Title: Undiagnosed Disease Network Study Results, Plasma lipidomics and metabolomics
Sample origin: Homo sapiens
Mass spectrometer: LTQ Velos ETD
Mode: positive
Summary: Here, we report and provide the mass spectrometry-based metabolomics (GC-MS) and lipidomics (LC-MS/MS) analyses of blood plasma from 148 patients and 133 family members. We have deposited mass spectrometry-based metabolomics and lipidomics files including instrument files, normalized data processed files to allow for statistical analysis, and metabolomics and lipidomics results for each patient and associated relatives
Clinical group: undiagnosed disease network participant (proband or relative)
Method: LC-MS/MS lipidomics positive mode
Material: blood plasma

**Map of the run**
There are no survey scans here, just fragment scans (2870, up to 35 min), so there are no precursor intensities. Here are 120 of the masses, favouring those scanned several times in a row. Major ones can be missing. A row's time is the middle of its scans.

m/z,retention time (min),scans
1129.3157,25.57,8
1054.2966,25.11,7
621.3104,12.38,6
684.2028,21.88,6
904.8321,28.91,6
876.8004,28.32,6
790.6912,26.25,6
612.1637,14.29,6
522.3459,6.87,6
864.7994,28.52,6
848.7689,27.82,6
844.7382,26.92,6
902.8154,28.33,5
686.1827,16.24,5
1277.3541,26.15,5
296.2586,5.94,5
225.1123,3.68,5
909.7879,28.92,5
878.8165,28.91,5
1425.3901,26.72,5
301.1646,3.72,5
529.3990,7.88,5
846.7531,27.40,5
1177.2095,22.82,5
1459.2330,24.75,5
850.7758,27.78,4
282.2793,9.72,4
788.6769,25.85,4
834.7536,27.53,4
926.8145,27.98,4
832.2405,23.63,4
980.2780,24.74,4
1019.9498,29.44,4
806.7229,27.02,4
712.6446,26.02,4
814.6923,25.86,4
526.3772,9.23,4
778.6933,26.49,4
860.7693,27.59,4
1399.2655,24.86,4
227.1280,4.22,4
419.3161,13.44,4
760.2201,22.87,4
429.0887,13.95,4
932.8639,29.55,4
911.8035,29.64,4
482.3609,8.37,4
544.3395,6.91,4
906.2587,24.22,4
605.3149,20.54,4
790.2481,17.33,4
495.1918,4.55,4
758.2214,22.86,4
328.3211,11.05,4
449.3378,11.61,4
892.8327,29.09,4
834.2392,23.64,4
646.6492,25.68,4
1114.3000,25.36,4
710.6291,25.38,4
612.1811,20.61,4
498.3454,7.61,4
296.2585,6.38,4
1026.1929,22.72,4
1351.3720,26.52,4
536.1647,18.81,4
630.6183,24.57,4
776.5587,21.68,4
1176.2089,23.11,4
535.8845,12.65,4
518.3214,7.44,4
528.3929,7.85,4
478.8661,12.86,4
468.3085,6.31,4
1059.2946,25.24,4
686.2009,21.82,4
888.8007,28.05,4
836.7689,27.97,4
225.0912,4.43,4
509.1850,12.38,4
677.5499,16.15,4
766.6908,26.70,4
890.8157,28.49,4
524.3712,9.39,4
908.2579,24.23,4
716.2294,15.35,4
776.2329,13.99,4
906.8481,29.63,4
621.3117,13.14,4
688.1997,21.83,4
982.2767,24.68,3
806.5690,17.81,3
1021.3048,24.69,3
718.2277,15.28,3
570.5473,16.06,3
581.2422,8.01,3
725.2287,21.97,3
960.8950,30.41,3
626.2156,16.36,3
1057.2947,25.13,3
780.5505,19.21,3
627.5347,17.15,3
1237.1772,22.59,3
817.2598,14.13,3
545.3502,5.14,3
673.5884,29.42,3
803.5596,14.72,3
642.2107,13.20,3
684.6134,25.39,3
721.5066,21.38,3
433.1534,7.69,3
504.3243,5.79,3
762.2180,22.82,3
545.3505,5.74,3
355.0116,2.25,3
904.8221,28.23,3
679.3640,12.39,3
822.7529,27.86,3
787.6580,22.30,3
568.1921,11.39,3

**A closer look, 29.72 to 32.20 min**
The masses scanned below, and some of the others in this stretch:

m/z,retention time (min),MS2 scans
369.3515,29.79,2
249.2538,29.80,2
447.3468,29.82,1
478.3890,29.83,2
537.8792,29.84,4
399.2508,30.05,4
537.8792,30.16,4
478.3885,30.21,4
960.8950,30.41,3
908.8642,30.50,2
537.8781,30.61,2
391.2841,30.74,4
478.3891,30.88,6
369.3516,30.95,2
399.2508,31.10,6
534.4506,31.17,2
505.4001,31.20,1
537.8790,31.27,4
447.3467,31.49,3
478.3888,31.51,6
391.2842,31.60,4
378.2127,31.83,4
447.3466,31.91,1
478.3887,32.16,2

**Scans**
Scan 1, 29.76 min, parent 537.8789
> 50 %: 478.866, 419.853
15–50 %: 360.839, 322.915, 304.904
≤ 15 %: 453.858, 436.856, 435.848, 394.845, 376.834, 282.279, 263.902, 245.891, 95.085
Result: Likely inorganic or metal-containing ion. (p = 0.80)

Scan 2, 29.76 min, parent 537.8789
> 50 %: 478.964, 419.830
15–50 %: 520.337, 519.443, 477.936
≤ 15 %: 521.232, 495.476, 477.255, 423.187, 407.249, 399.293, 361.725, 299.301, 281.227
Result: Likely inorganic or metal-containing ion. A better scan would help confirm this. (p = 0.78)

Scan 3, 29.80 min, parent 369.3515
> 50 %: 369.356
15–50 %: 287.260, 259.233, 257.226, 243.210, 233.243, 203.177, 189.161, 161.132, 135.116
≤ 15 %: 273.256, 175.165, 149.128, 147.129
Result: Small ions: 161.132 C12H17+, 149.128 C6H17N2O2+.

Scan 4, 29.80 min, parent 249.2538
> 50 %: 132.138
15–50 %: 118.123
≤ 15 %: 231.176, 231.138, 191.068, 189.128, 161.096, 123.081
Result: Small ions: 132.138 C7H18NO+, 118.123 C6H16NO+.

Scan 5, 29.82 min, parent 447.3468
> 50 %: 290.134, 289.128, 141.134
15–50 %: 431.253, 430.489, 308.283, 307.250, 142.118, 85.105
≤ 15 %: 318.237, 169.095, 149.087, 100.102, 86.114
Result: Best ion formula, uncertain: C28H47O4+. A better scan would help confirm this. Some main peaks are unassigned, so the spectrum may be mixed.

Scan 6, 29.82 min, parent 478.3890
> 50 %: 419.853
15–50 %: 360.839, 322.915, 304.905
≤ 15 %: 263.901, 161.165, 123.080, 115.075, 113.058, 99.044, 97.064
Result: Best ion formula, uncertain: C29H52NO4+. A better scan would help confirm this. Some main peaks are unassigned, so the spectrum may be mixed.

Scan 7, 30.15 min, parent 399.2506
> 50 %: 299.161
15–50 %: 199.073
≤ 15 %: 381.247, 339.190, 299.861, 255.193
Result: [M+H]+ of C18H39O7P; a weak lead is Tri(butoxyethyl)phosphate, CCCCOCCOP(=O)(OCCOCCCC)OCCOCCCC or something close to it. (p = 0.56). Likely class: Organic phosphoric acids and derivatives.
Ranked candidates for C18H39O7P [M+H]+:
  Tri(butoxyethyl)phosphate, CCCCOCCOP(=O)(OCCOCCCC)OCCOCCCC (0.48)
  tris[1-(2-methylpropoxy)ethyl] phosphate, CC(C)COC(C)OP(=O)(OC(C)OCC(C)C)OC(C)OCC(C)C (0.04)
  something else (0.48)
Fragment ions:
  199.073 C6H16O5P+
  299.161 C12H28O6P+

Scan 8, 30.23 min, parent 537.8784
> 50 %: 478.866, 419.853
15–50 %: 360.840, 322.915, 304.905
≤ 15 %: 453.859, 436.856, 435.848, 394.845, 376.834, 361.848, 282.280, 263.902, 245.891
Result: Likely inorganic or metal-containing ion. (p = 0.80)

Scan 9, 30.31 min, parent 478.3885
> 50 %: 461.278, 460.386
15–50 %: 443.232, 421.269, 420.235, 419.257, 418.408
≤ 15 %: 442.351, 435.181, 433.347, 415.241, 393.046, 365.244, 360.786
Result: Best ion formula, uncertain: C29H52NO4+.

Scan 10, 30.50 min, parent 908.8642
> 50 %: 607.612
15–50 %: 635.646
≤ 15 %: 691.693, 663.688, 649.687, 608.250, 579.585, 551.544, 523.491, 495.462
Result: The ion is C57H114NO6+.

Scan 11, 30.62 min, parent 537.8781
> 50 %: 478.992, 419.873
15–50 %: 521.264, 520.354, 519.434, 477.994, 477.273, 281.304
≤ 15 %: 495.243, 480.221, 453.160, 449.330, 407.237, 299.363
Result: Likely inorganic or metal-containing ion. A better scan would help confirm this. (p = 0.78)

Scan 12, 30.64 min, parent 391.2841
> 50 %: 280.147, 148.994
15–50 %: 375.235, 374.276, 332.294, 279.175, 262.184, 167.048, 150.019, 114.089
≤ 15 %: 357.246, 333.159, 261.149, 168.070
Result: Best ion formula, uncertain: C24H39O4+. Some main peaks are unassigned, so the spectrum may be mixed.

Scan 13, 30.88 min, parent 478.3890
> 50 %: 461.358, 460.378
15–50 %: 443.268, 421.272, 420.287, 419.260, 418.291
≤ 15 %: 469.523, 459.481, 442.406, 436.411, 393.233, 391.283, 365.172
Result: Best ion formula, uncertain: C29H52NO4+.

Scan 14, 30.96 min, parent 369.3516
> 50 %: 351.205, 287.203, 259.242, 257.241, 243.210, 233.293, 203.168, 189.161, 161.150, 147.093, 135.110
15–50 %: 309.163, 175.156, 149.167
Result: Best ion formula, uncertain: C27H45+.

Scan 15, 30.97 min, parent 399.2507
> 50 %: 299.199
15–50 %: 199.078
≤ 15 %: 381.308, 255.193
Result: [M+H]+ of C18H39O7P, probably Tri(butoxyethyl)phosphate, CCCCOCCOP(=O)(OCCOCCCC)OCCOCCCC. (p = 0.85). Likely class: Organic phosphoric acids and derivatives. A better scan would help confirm this.
Ranked candidates for C18H39O7P [M+H]+:
  Tri(butoxyethyl)phosphate, CCCCOCCOP(=O)(OCCOCCCC)OCCOCCCC (0.85)
  something else (0.15)
Fragment ions:
  299.199 C13H32O5P+

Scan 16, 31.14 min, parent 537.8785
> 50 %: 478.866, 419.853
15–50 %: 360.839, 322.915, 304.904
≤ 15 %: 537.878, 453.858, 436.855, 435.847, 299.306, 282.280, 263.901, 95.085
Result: Likely inorganic or metal-containing ion. (p = 0.80)

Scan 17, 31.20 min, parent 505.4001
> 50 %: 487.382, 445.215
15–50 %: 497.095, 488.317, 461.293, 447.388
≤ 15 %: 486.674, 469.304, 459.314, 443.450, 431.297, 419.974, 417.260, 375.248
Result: Best ion formula, uncertain: C30H53N2O4+. A better scan would help confirm this.

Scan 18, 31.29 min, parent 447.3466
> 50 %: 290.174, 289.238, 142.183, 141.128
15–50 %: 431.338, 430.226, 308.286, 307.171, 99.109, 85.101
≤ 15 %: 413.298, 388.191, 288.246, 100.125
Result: The ion is C28H47O4+. Some main peaks are unassigned, so the spectrum may be mixed.

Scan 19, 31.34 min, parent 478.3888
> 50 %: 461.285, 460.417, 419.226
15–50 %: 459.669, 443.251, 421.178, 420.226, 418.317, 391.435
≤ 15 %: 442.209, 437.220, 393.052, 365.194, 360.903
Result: Best ion formula, uncertain: C29H52NO4+. A better scan would help confirm this.

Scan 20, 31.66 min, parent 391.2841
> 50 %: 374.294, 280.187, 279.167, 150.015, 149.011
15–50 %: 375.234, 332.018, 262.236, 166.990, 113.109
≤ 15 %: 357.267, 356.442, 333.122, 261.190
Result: Best ion formula, uncertain: C24H39O4+. A better scan would help confirm this. Some main peaks are unassigned, so the spectrum may be mixed.

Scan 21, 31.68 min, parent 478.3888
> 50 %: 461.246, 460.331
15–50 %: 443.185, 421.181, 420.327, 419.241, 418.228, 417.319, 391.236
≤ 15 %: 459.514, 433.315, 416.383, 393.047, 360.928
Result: Best ion formula, uncertain: C29H52NO4+. A better scan would help confirm this.

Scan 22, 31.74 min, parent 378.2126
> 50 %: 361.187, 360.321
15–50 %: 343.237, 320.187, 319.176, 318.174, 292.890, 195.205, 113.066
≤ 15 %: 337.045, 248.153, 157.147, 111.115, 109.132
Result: Best ion formula, uncertain: C17H32NO8+. A better scan would help confirm this.

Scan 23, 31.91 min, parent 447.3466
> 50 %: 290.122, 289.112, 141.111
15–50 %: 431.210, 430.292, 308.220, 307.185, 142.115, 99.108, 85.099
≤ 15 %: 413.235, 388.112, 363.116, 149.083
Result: Best ion formula, uncertain: C28H47O4+. Some main peaks are unassigned, so the spectrum may be mixed.

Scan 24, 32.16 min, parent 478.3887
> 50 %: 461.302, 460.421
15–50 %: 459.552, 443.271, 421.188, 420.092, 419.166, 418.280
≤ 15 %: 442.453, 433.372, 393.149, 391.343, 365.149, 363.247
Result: Best ion formula, uncertain: C29H52NO4+. A better scan would help confirm this.

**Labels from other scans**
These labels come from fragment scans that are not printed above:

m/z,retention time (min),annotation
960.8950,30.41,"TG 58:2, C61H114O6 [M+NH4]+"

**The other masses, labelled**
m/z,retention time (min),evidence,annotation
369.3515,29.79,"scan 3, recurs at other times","no label (perhaps background, or a peak's tail)"
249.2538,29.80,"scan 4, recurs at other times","no label (perhaps background, or a peak's tail)"
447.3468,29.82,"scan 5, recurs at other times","tentatively C28H47O4+ (the spectrum may be mixed) (perhaps background, or a peak's tail)"
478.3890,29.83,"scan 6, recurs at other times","tentatively C29H52NO4+ (the spectrum may be mixed) (perhaps background, or a peak's tail)"
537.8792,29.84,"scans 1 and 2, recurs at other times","probably an inorganic or metal-containing ion (perhaps background, or a peak's tail)"
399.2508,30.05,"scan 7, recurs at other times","tentatively Tri(butoxyethyl)phosphate or an isomer, C18H39O7P [M+H]+, usually a lab contaminant (perhaps background, or a peak's tail)"
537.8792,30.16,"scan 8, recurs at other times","probably an inorganic or metal-containing ion (perhaps background, or a peak's tail)"
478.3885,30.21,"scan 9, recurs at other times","tentatively C29H52NO4+ (perhaps background, or a peak's tail)"
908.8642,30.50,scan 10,probably C57H114NO6+
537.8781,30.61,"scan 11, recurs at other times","probably an inorganic or metal-containing ion (perhaps background, or a peak's tail)"
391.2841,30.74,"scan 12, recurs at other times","tentatively C24H39O4+ (the spectrum may be mixed) (perhaps background, or a peak's tail)"
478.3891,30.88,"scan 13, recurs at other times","tentatively C29H52NO4+ (perhaps background, or a peak's tail)"
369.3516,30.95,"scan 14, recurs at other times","tentatively C27H45+ (perhaps background, or a peak's tail)"
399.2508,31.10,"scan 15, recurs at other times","likely Tri(butoxyethyl)phosphate, C18H39O7P [M+H]+, usually a lab contaminant (perhaps background, or a peak's tail)"
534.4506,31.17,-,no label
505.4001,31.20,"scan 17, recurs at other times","tentatively C30H53N2O4+ (perhaps background, or a peak's tail)"
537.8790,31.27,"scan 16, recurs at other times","probably an inorganic or metal-containing ion (perhaps background, or a peak's tail)"
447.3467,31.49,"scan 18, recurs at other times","probably C28H47O4+ (the spectrum may be mixed) (perhaps background, or a peak's tail)"
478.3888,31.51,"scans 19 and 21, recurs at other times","tentatively C29H52NO4+ (perhaps background, or a peak's tail)"
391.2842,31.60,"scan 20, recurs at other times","tentatively C24H39O4+ (the spectrum may be mixed) (perhaps background, or a peak's tail)"
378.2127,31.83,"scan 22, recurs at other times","tentatively C17H32NO8+ (perhaps background, or a peak's tail)"
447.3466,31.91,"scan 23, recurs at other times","tentatively C28H47O4+ (the spectrum may be mixed) (perhaps background, or a peak's tail)"
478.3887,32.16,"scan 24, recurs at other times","tentatively C29H52NO4+ (perhaps background, or a peak's tail)"